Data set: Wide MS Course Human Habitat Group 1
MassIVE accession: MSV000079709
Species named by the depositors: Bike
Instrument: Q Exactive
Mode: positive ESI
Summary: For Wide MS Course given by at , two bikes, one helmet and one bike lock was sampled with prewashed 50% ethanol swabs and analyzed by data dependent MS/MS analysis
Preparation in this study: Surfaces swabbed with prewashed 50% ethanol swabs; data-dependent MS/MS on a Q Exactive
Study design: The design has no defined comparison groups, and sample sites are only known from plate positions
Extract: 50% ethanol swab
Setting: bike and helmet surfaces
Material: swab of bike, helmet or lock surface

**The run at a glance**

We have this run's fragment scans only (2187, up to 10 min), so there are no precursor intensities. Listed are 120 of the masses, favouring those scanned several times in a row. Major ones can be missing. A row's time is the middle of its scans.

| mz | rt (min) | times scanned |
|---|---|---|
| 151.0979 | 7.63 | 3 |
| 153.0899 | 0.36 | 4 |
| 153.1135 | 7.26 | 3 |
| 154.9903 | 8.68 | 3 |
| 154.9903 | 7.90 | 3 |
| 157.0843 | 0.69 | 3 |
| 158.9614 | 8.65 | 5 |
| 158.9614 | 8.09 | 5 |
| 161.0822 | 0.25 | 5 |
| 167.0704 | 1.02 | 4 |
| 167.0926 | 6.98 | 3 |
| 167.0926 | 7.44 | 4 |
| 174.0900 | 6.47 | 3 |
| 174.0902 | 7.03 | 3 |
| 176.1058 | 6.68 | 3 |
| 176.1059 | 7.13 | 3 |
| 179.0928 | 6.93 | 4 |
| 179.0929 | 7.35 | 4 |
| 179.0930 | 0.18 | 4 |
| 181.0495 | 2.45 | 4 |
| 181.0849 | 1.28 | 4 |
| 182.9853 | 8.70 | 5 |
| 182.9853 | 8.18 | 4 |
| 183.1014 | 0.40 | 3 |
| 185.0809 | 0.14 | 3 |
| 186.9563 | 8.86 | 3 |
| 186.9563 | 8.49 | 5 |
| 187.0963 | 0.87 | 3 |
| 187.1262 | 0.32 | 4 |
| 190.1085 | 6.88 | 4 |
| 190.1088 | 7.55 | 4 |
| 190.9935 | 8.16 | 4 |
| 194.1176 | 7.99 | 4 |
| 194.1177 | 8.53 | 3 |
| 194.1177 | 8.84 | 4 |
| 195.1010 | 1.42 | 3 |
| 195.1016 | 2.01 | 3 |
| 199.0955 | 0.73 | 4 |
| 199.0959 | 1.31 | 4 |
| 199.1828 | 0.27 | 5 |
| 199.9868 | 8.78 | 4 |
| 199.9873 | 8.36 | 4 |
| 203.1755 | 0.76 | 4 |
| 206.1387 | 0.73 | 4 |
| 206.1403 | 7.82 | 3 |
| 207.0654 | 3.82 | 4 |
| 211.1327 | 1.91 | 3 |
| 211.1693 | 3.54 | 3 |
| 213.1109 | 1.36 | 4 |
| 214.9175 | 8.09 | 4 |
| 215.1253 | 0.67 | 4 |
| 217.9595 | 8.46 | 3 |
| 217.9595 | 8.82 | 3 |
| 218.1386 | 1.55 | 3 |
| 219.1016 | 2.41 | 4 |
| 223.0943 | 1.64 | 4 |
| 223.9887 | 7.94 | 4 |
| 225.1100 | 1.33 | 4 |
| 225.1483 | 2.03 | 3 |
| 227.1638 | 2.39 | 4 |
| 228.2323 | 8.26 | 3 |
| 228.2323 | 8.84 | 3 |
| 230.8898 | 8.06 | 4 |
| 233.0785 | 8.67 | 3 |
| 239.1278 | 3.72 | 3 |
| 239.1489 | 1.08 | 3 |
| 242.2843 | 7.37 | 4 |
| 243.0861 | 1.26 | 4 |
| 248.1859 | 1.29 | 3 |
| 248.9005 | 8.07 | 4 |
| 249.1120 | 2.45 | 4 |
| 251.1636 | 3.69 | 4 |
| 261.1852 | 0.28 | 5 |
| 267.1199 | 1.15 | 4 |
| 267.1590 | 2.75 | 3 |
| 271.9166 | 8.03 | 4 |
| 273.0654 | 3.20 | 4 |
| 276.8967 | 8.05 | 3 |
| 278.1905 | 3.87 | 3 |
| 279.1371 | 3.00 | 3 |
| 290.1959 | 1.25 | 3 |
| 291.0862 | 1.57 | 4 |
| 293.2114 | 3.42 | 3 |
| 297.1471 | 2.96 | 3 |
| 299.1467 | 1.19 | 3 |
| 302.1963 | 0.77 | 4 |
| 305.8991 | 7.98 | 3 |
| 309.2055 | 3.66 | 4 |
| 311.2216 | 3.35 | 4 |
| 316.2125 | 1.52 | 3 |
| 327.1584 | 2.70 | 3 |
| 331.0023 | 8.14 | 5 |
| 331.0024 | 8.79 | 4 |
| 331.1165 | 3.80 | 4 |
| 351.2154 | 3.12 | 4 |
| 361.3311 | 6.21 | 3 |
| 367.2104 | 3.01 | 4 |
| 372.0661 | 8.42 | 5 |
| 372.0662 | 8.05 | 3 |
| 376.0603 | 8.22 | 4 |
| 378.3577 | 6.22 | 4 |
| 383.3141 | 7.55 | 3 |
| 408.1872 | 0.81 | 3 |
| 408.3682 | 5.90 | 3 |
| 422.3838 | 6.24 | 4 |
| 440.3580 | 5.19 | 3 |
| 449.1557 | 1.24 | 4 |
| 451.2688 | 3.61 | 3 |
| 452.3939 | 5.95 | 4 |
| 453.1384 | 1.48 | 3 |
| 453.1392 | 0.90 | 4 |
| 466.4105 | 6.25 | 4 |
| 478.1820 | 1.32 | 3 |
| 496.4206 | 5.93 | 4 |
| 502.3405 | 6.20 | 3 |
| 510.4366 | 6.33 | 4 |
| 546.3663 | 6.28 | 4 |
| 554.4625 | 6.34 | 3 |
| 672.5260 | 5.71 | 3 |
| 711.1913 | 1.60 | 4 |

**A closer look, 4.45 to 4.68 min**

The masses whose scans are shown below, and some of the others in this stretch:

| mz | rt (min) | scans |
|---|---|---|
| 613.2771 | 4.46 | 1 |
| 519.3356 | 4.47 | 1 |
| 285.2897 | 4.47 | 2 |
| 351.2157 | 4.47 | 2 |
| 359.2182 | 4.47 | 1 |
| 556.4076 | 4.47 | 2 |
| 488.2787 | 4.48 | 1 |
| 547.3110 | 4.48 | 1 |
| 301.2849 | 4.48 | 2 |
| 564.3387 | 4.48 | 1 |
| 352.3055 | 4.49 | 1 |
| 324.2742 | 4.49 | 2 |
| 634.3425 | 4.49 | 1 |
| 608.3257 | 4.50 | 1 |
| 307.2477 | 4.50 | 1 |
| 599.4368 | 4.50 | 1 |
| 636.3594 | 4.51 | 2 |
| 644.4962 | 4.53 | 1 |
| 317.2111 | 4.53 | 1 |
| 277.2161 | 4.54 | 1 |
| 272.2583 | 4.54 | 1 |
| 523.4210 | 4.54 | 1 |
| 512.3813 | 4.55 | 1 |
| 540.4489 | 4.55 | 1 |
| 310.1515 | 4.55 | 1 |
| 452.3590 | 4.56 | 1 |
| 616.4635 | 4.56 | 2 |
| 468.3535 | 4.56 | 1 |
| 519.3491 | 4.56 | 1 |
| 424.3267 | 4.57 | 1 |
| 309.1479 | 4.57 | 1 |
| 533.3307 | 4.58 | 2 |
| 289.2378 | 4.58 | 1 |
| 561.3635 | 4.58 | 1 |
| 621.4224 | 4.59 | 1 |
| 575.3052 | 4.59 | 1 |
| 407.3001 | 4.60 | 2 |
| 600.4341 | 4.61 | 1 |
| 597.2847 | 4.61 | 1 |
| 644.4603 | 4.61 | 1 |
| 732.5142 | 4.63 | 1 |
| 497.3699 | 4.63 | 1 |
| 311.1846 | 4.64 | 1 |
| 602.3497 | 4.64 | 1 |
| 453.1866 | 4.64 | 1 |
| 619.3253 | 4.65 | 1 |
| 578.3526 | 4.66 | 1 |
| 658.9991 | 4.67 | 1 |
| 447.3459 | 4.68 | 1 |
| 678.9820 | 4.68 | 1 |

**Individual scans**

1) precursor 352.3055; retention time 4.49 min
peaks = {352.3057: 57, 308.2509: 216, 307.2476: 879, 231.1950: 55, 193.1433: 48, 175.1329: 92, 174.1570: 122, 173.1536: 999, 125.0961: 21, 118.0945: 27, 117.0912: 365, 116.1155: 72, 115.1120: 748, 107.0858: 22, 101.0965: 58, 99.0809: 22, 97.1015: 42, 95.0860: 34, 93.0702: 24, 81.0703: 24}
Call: Likely formula C18H38O5 ([M+NH4]+, ion C18H42NO5+).
Chance of each structure for C18H38O5 [M+NH4]+: 0.14 1-[2-[2-[2-(2-ethoxypropoxy)propoxy]propoxy]propoxy]butane, CCCCOCC(C)OCC(C)OCC(C)OCC(C)OCC; 0.86 not listed
Assigned peaks: 97.1015 C7H13+; 101.0965 C6H13O+; 115.1120 C7H15O+; 117.0912 C6H13O2+; 173.1536 C10H21O2+; 175.1329 C9H19O3+; 193.1433 C9H21O4+; 307.2476 C16H35O5+ (loss of C2H7N); 352.3057 C18H42NO5+ precursor

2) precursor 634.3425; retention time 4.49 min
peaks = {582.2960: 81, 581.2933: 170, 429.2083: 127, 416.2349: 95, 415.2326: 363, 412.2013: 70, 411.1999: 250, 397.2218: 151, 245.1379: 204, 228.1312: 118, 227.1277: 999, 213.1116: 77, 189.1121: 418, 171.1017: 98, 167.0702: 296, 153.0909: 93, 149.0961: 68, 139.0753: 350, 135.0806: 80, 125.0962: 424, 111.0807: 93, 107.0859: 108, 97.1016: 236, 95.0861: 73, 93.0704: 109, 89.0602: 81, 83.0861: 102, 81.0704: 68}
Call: Ion formula probably C30H52NO13+.
Assigned peaks: 81.0704 C6H9+; 83.0861 C6H11+; 89.0602 C4H9O2+; 93.0704 C7H9+; 95.0861 C7H11+; 97.1016 C7H13+; 107.0859 C8H11+; 111.0807 C7H11O+; 125.0962 C8H13O+; 135.0806 C9H11O+; 139.0753 C8H11O2+; 149.0961 C10H13O+; 153.0909 C9H13O2+; 167.0702 C9H11O3+; 171.1017 C9H15O3+; 189.1121 C9H17O4+; 213.1116 C11H17O4+; 227.1277 C12H19O4+; 245.1379 C12H21O5+; 397.2218 C21H33O7+; 415.2326 C21H35O8+

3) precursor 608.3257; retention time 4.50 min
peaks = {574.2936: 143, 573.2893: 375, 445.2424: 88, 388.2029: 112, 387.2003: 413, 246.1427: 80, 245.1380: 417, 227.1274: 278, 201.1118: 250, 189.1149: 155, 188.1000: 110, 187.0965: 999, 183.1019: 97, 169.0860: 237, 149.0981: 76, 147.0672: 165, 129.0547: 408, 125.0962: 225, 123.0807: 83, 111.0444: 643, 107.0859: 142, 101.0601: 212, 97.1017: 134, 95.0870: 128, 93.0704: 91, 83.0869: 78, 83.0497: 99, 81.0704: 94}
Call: Likely formula C28H46O13 ([M+NH4]+, ion C28H50NO13+).
Assigned peaks: 81.0704 C6H9+; 83.0497 C5H7O+; 93.0704 C7H9+; 97.1017 C7H13+; 101.0601 C5H9O2+; 107.0859 C8H11+; 111.0444 C6H7O2+; 123.0807 C8H11O+; 125.0962 C8H13O+; 129.0547 C6H9O3+; 169.0860 C9H13O3+; 183.1019 C10H15O3+; 187.0965 C9H15O4+; 189.1149 C12H15NO+•; 201.1118 C10H17O4+; 227.1274 C12H19O4+; 245.1380 C12H21O5+; 445.2424 C22H37O9+; 573.2893 C28H45O12+ (loss of H2O + NH3)

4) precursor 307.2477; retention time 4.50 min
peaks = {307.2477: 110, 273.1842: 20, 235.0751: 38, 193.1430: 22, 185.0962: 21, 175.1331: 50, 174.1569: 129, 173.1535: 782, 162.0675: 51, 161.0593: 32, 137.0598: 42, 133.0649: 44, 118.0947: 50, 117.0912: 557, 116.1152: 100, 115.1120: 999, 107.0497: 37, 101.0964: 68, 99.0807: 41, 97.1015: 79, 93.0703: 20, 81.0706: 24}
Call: Likely formula C16H34O5 ([M+H]+, ion C16H35O5+).
Assigned peaks: 97.1015 C7H13+; 99.0807 C6H11O+; 101.0964 C6H13O+; 115.1120 C7H15O+; 117.0912 C6H13O2+; 173.1535 C10H21O2+; 175.1331 C9H19O3+; 307.2477 C16H35O5+ precursor

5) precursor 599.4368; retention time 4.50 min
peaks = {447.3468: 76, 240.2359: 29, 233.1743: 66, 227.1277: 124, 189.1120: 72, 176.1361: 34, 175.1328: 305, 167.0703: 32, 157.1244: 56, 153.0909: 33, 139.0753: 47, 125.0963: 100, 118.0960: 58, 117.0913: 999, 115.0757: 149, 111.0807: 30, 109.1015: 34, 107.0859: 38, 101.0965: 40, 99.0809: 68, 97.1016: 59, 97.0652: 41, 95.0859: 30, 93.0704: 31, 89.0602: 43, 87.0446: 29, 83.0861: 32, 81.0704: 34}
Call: Ion formula probably C30H63O11+. This ion alone may not settle the call.
Assigned peaks: 89.0602 C4H9O2+; 97.0652 C6H9O+; 97.1016 C7H13+; 99.0809 C6H11O+; 101.0965 C6H13O+; 115.0757 C6H11O2+; 117.0913 C6H13O2+; 125.0963 C8H13O+; 139.0753 C8H11O2+; 175.1328 C9H19O3+; 189.1120 C9H17O4+; 227.1277 C12H19O4+; 233.1743 C12H25O4+

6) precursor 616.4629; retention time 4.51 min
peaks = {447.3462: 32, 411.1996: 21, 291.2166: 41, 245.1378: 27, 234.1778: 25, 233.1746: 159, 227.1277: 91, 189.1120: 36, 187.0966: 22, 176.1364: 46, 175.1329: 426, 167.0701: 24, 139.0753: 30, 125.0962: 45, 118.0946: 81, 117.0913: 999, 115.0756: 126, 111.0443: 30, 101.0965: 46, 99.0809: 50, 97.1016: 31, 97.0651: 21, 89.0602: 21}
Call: PPG (10), CC(O)COC(C)COC(C)COC(C)COC(C)COC(C)COC(C)COC(C)COC(C)COC(C)CO or a close isomer (C30H62O11, [M+NH4]+).
Chance of each structure for C30H62O11 [M+NH4]+: 0.47 PPG (10), CC(O)COC(C)COC(C)COC(C)COC(C)COC(C)COC(C)COC(C)COC(C)COC(C)CO; 0.10 CC(O)COC(C)COC(C)COC(C)COC(C)COCC(C)OCC(C)OCC(C)OCC(C)OCC(C)O; 0.43 not listed
Assigned peaks: 99.0809 C6H11O+; 101.0965 C6H13O+; 115.0756 C6H11O2+; 117.0913 C6H13O2+; 125.0962 C8H13O+; 175.1329 C9H19O3+; 227.1277 C12H19O4+; 233.1746 C12H25O4+; 291.2166 C15H31O5+

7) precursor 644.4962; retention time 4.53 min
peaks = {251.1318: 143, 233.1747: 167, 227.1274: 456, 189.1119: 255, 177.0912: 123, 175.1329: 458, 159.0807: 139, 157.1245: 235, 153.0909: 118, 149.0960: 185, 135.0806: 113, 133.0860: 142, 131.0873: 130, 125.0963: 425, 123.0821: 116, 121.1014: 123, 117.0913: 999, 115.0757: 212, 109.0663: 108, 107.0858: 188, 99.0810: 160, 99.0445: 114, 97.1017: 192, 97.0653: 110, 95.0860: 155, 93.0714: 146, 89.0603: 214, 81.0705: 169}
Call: Low-mass fragments fit 149.0960 C10H13O+, 135.0806 C9H11O+, 133.0860 C6H13O3+, 125.0963 C8H13O+, 121.1014 C9H13+, 117.0913 C6H13O2+, 115.0757 C6H11O2+, 107.0858 C8H11+, 99.0810 C6H11O+, 99.0445 C5H7O2+, 97.1017 C7H13+, 97.0653 C6H9O+, 95.0860 C7H11+, 89.0603 C4H9O2+, 81.0705 C6H9+.

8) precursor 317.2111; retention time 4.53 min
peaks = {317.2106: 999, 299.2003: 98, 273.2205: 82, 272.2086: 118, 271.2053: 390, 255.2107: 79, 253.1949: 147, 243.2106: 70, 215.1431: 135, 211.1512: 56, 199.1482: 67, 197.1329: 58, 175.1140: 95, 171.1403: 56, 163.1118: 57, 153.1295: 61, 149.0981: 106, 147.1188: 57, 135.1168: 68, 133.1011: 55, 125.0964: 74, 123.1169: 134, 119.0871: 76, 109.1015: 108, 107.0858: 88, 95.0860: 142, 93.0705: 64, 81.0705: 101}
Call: Composition C20H29O3+; not identified further.
Assigned peaks: 81.0705 C6H9+; 93.0705 C7H9+; 95.0860 C7H11+; 107.0858 C8H11+; 109.1015 C8H13+; 123.1169 C9H15+; 125.0964 C8H13O+; 133.1011 C10H13+; 135.1168 C10H15+; 163.1118 C11H15O+; 197.1329 C15H17+; 199.1482 C15H19+; 215.1431 C15H19O+; 243.2106 C18H27+ (loss of C2H2O3); 253.1949 C19H25+ (loss of CH2O2 + H2O); 255.2107 C19H27+ (loss of CH2O3); 271.2053 C19H27O+ (loss of CH2O2); 299.2003 C20H27O2+ (loss of H2O); 317.2106 C20H29O3+ precursor

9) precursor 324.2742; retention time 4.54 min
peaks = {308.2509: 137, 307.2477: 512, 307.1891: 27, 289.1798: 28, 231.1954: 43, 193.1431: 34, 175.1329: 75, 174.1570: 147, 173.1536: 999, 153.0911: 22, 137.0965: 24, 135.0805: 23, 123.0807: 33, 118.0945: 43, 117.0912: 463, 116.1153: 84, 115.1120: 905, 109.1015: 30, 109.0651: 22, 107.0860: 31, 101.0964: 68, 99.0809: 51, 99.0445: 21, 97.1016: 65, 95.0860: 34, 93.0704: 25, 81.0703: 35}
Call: Comes out with scan 4, and the two masses fit one molecule, C16H34O5, as [M+H]+ there and [M+NH4]+ here. That would make the ion C16H38NO5+.
Chance of each structure for C16H34O5 [M+NH4]+: 0.45 CCCCOCC(C)OCC(C)OCC(C)OCC(C)O; 0.16 3-[3-[3-(3-butoxypropoxy)propoxy]propoxy]propan-1-ol, CCCCOCCCOCCCOCCCOCCCO; 0.04 2-[2-[2-(2-butoxypropoxy)propoxy]propoxy]propan-1-ol, CCCCOC(C)COC(C)COC(C)COC(C)CO; 0.35 not listed
Assigned peaks: 97.1016 C7H13+; 99.0809 C6H11O+; 101.0964 C6H13O+; 115.1120 C7H15O+; 117.0912 C6H13O2+; 173.1536 C10H21O2+; 175.1329 C9H19O3+; 231.1954 C13H27O3+; 307.2477 C16H35O5+ (loss of NH3)

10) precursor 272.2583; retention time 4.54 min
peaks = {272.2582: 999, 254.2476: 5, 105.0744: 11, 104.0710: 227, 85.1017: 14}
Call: [M+H]+ of C16H33NO2; probably 2-(Dodecyldimethylammonio)acetate, CCCCCCCCCCCC[N+](C)(C)CC(=O)[O-] or a near isomer.
Assigned peaks: 85.1017 C6H13+; 104.0710 C4H10NO2+; 272.2582 C16H34NO2+ precursor

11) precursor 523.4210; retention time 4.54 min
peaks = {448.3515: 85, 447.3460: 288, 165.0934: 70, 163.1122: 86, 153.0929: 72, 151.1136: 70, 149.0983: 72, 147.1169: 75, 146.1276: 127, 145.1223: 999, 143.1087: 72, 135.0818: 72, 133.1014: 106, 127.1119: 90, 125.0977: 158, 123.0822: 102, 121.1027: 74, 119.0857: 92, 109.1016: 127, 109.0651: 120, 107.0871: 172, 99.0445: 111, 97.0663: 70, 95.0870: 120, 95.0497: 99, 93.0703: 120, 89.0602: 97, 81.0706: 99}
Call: Ion formula probably C28H59O8+. The call may need more than this one scan.
Chance of each structure for C28H58O8 [M+H]+: 0.26 CCCCCCCCCCCCCCOCCOCCOCCOCCOCCOCCOCCO; 0.74 not listed
Assigned peaks: 81.0706 C6H9+; 93.0703 C7H9+; 95.0497 C6H7O+; 99.0445 C5H7O2+; 109.0651 C7H9O+; 109.1016 C8H13+; 119.0857 C9H11+; 127.1119 C8H15O+; 133.1014 C10H13+; 145.1223 C8H17O2+; 147.1169 C11H15+; 163.1122 C11H15O+

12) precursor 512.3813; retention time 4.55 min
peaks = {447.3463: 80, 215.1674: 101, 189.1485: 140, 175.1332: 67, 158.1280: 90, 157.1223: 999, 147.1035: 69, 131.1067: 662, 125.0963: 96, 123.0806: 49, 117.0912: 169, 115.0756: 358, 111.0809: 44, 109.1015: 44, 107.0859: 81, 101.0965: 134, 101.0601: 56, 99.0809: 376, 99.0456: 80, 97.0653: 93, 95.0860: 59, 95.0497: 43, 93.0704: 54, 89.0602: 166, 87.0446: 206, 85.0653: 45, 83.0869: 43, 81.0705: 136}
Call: Low-mass fragments fit 157.1223 C9H17O2+, 131.1067 C7H15O2+, 125.0963 C8H13O+, 117.0912 C6H13O2+, 115.0756 C6H11O2+, 107.0859 C8H11+, 101.0965 C6H13O+, 101.0601 C5H9O2+, 99.0809 C6H11O+, 97.0653 C6H9O+, 95.0860 C7H11+, 93.0704 C7H9+, 89.0602 C4H9O2+, 87.0446 C4H7O2+, 81.0705 C6H9+.

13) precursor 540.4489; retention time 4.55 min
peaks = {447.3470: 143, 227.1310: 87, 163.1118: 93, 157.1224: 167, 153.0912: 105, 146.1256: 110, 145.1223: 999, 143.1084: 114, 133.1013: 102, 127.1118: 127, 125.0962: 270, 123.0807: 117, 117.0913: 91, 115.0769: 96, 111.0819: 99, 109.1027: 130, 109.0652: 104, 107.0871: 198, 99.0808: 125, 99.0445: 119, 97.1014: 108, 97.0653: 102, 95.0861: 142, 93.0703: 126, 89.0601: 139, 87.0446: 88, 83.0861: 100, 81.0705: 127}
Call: Low-mass fragments fit 163.1118 C11H15O+, 157.1224 C9H17O2+, 153.0912 C9H13O2+, 145.1223 C8H17O2+, 133.1013 C10H13+, 127.1118 C8H15O+, 125.0962 C8H13O+, 123.0807 C8H11O+, 117.0913 C6H13O2+, 109.0652 C7H9O+, 99.0808 C6H11O+, 99.0445 C5H7O2+, 97.1014 C7H13+, 97.0653 C6H9O+, 95.0861 C7H11+, 93.0703 C7H9+, 89.0601 C4H9O2+, 87.0446 C4H7O2+, 83.0861 C6H11+, 81.0705 C6H9+.

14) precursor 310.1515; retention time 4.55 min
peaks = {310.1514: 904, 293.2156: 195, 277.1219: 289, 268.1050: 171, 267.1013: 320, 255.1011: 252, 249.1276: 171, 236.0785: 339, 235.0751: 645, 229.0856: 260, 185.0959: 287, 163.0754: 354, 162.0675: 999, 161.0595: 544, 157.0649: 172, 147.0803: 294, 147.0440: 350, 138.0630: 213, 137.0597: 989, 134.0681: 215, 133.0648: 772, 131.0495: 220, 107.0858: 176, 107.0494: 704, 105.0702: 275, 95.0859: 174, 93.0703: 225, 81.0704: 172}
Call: Ion formula probably C20H21O3+. What was isolated is the M+1 isotope of that ion.

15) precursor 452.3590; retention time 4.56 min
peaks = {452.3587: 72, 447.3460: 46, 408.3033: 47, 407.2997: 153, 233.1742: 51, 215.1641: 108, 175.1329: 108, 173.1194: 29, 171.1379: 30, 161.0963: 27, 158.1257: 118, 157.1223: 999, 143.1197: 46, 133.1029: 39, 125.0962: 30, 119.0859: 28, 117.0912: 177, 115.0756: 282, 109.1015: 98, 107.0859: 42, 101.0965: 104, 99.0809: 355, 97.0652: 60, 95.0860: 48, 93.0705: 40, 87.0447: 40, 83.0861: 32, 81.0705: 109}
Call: Ion formula probably C23H50NO7+.
Assigned peaks: 81.0705 C6H9+; 93.0705 C7H9+; 95.0860 C7H11+; 97.0652 C6H9O+; 99.0809 C6H11O+; 101.0965 C6H13O+; 107.0859 C8H11+; 109.1015 C8H13+; 115.0756 C6H11O2+; 117.0912 C6H13O2+; 157.1223 C9H17O2+; 175.1329 C9H19O3+; 215.1641 C12H23O3+; 233.1742 C12H25O4+; 407.2997 C21H43O7+ (loss of C2H7N); 452.3587 C23H50NO7+ precursor

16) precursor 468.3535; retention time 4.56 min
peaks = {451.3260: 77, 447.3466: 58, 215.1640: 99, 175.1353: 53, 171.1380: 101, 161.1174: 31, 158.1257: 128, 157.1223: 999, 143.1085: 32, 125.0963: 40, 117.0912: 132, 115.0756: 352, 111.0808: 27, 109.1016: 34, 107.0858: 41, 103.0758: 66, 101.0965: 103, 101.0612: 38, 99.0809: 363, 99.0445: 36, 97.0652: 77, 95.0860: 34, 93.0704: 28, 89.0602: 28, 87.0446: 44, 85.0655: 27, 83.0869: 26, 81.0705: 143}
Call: Ranked ion formulas (unconfirmed): C23H50NO8+, score 0.78. Top candidate: [M+NH4]+ of C23H46O8. Under C23H50NO8+: fragment formulas: 451.3260 C23H47O8+, 215.1640 C12H23O3+, 171.1380 C10H19O2+, 157.1223 C9H17O2+, 117.0912 C6H13O2+, 115.0756 C6H11O2+, 107.0858 C8H11+, 103.0758 C5H11O2+, 101.0965 C6H13O+, 99.0809 C6H11O+, 97.0652 C6H9O+, 87.0446 C4H7O2+, 81.0705 C6H9+.

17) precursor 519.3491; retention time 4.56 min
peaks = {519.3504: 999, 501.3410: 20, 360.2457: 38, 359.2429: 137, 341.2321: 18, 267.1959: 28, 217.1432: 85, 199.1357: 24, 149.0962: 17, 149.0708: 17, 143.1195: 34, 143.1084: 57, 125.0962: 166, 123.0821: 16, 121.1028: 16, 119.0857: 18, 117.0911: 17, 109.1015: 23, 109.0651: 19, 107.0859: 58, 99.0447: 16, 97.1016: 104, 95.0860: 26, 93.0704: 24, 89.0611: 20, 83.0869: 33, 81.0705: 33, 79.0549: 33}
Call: Low-mass fragments fit 149.0962 C10H13O+, 125.0962 C8H13O+, 119.0857 C9H11+, 117.0911 C6H13O2+, 109.1015 C8H13+, 109.0651 C7H9O+, 107.0859 C8H11+, 99.0447 C5H7O2+, 97.1016 C7H13+, 95.0860 C7H11+, 93.0704 C7H9+, 81.0705 C6H9+, 79.0549 C6H7+.

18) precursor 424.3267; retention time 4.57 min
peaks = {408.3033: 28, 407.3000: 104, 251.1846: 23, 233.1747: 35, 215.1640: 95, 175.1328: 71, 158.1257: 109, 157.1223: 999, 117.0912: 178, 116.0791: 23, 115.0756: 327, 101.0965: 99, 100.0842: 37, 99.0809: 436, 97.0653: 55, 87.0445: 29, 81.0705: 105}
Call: Tentatively C=CCOCC(C)OCC(C)OCC(C)OCC(C)OCC(C)OCC(C)O (C21H42O7, [M+NH4]+). Class: Organooxygen compounds.
Chance of each structure for C21H42O7 [M+NH4]+: 0.63 C=CCOCC(C)OCC(C)OCC(C)OCC(C)OCC(C)OCC(C)O; 0.37 not listed
Assigned peaks: 81.0705 C6H9+; 97.0653 C6H9O+; 99.0809 C6H11O+; 101.0965 C6H13O+; 115.0756 C6H11O2+; 117.0912 C6H13O2+; 157.1223 C9H17O2+; 175.1328 C9H19O3+; 215.1640 C12H23O3+; 407.3000 C21H43O7+ (loss of NH3)

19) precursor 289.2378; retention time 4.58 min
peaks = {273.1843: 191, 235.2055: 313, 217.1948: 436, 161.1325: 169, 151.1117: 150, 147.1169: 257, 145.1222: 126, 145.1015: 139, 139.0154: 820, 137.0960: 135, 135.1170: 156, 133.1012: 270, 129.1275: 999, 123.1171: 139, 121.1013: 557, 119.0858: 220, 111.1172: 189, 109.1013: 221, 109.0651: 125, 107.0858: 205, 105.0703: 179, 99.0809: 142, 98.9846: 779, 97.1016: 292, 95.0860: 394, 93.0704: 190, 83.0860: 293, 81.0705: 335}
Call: Ion formula probably C16H33O4+.
Assigned peaks: 81.0705 C6H9+; 83.0860 C6H11+; 93.0704 C7H9+; 95.0860 C7H11+; 97.1016 C7H13+; 99.0809 C6H11O+; 105.0703 C8H9+; 107.0858 C8H11+; 109.0651 C7H9O+; 109.1013 C8H13+; 111.1172 C8H15+; 119.0858 C9H11+; 121.1013 C9H13+; 123.1171 C9H15+; 129.1275 C8H17O+; 133.1012 C10H13+; 135.1170 C10H15+; 137.0960 C9H13O+; 145.1015 C11H13+; 145.1222 C8H17O2+; 147.1169 C11H15+; 151.1117 C10H15O+; 217.1948 C16H25+; 235.2055 C16H27O+ (loss of 3 H2O)

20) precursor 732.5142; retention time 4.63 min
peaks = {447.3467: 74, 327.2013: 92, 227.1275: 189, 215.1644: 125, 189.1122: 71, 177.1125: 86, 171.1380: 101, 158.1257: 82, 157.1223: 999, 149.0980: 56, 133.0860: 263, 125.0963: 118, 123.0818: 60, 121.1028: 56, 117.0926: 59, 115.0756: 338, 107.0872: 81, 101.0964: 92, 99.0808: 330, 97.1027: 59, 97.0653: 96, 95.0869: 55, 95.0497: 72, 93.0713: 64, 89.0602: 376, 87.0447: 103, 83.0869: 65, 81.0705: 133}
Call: Low-mass fragments fit 171.1380 C10H19O2+, 157.1223 C9H17O2+, 133.0860 C6H13O3+, 125.0963 C8H13O+, 115.0756 C6H11O2+, 101.0964 C6H13O+, 99.0808 C6H11O+, 97.0653 C6H9O+, 95.0497 C6H7O+, 89.0602 C4H9O2+.

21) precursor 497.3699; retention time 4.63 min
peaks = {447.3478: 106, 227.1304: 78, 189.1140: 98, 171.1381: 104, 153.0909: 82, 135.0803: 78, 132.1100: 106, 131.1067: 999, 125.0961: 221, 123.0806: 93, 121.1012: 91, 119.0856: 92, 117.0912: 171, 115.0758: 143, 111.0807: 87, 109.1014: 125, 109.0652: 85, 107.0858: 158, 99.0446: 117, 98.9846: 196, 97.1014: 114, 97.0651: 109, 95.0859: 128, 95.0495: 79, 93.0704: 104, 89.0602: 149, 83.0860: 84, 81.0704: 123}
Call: Low-mass fragments fit 171.1381 C10H19O2+, 135.0803 C9H11O+, 131.1067 C7H15O2+, 125.0961 C8H13O+, 123.0806 C8H11O+, 121.1012 C9H13+, 119.0856 C9H11+, 117.0912 C6H13O2+, 115.0758 C6H11O2+, 111.0807 C7H11O+, 109.1014 C8H13+, 109.0652 C7H9O+, 107.0858 C8H11+, 99.0446 C5H7O2+, 97.1014 C7H13+, 97.0651 C6H9O+, 95.0859 C7H11+, 95.0495 C6H7O+, 93.0704 C7H9+, 89.0602 C4H9O2+, 83.0860 C6H11+, 81.0704 C6H9+. Ranked ion formulas (unconfirmed): C26H49N4O5+, score 0.13; C24H54N2O6P+, score 0.09.

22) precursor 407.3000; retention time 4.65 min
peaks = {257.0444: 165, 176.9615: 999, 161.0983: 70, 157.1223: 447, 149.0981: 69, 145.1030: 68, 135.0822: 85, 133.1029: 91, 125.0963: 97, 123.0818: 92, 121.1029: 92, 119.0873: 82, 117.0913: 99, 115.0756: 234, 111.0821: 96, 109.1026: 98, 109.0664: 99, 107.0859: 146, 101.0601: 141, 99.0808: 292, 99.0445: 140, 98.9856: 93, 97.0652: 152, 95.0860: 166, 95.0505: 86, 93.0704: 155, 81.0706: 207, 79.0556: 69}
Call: Appears at about the same time as scan 18, and the two masses fit one molecule, C21H42O7, as [M+NH4]+ there and [M+H]+ here. The ion is then C21H43O7+.
Chance of each structure for C21H42O7 [M+H]+: 0.46 C=CCOCC(C)OCC(C)OCC(C)OCC(C)OCC(C)OCC(C)O; 0.54 not listed
Assigned peaks: 81.0706 C6H9+; 93.0704 C7H9+; 95.0860 C7H11+; 97.0652 C6H9O+; 99.0445 C5H7O2+; 99.0808 C6H11O+; 101.0601 C5H9O2+; 107.0859 C8H11+; 115.0756 C6H11O2+; 117.0913 C6H13O2+; 125.0963 C8H13O+; 157.1223 C9H17O2+

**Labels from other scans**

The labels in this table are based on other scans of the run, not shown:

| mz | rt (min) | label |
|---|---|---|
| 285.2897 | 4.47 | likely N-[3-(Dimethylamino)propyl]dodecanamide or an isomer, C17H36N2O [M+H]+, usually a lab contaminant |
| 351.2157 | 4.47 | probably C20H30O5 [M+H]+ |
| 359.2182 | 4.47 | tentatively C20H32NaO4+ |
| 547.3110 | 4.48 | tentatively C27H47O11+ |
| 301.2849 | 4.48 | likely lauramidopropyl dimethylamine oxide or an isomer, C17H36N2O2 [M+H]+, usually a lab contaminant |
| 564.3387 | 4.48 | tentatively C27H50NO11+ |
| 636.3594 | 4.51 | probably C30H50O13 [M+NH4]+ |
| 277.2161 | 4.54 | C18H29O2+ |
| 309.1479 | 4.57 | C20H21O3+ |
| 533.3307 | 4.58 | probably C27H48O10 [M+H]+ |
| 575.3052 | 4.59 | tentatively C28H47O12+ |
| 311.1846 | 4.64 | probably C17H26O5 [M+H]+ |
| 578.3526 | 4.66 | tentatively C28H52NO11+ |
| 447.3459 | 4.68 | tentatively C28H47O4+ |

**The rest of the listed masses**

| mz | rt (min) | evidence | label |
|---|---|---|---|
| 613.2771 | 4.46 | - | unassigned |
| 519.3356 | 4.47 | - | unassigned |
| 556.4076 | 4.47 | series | likely an ethoxylated polymer, one of a series with steps of C2H4O |
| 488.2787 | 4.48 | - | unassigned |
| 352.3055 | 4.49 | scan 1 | probably C18H38O5 [M+NH4]+ |
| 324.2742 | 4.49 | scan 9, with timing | probably [M+NH4]+ of the molecule that gives 307.2477 (C16H34O5) |
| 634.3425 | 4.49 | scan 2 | tentatively C30H52NO13+ |
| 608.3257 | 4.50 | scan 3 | probably C28H46O13 [M+NH4]+ |
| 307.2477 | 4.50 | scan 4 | probably C16H34O5 [M+H]+ |
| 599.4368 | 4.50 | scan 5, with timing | probably [M+H]+ of the molecule that gives 616.4635 (PPG (10) or an isomer), usually a lab contaminant |
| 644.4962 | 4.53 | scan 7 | unassigned |
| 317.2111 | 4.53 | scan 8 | C20H29O3+ |
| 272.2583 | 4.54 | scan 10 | likely 2-(Dodecyldimethylammonio)acetate or an isomer, C16H33NO2 [M+H]+, usually a lab contaminant |
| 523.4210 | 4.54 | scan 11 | tentatively C28H59O8+ |
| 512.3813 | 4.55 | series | likely an ethoxylated polymer, one of a series with steps of C2H4O |
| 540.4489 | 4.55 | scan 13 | unassigned |
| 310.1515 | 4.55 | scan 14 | perhaps an isotope peak of C20H21O3+ |
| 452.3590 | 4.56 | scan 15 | tentatively C23H50NO7+ |
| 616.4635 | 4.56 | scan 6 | PPG (10) or an isomer, C30H62O11 [M+NH4]+, usually a lab contaminant |
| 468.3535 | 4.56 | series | likely an ethoxylated polymer, one of a series with steps of C2H4O |
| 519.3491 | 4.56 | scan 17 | unassigned |
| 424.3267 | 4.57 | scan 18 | tentatively C=CCOCC(C)OCC(C)OCC(C)OCC(C)OCC(C)OCC(C)O, C21H42O7 [M+NH4]+, usually a lab contaminant |
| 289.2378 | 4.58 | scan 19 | tentatively C16H33O4+ |
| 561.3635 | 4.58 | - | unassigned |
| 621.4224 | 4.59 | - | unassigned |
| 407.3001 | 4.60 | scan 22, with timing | probably [M+H]+ of the molecule that gives 424.3267 (tentatively C=CCOCC(C)OCC(C)OCC(C)OCC(C)OCC(C)OCC(C)O), usually a lab contaminant |
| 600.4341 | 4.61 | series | likely an ethoxylated polymer, one of a series with steps of C2H4O |
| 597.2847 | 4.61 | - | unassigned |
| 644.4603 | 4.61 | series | likely an ethoxylated polymer, one of a series with steps of C2H4O |
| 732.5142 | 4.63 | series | likely an ethoxylated polymer, one of a series with steps of C2H4O |
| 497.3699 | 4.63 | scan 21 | unassigned |
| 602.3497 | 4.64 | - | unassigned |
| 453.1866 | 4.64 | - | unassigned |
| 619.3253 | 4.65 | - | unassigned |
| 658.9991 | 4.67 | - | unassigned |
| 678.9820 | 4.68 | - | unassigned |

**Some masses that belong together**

- At 4.50 min, 2 masses probably come from one molecule, C16H34O5: 307.2477 [M+H]+ and 324.2742 [M+NH4]+.
- At 4.56 min, 2 masses probably come from one molecule, PPG (10) or an isomer (C30H62O11), usually a lab contaminant: 616.4635 [M+NH4]+ and 599.4368 [M+H]+.
- At 4.57 min, 2 masses probably come from one molecule, tentatively C=CCOCC(C)OCC(C)OCC(C)OCC(C)OCC(C)OCC(C)O (C21H42O7), usually a lab contaminant: 424.3267 [M+NH4]+ and 407.3001 [M+H]+.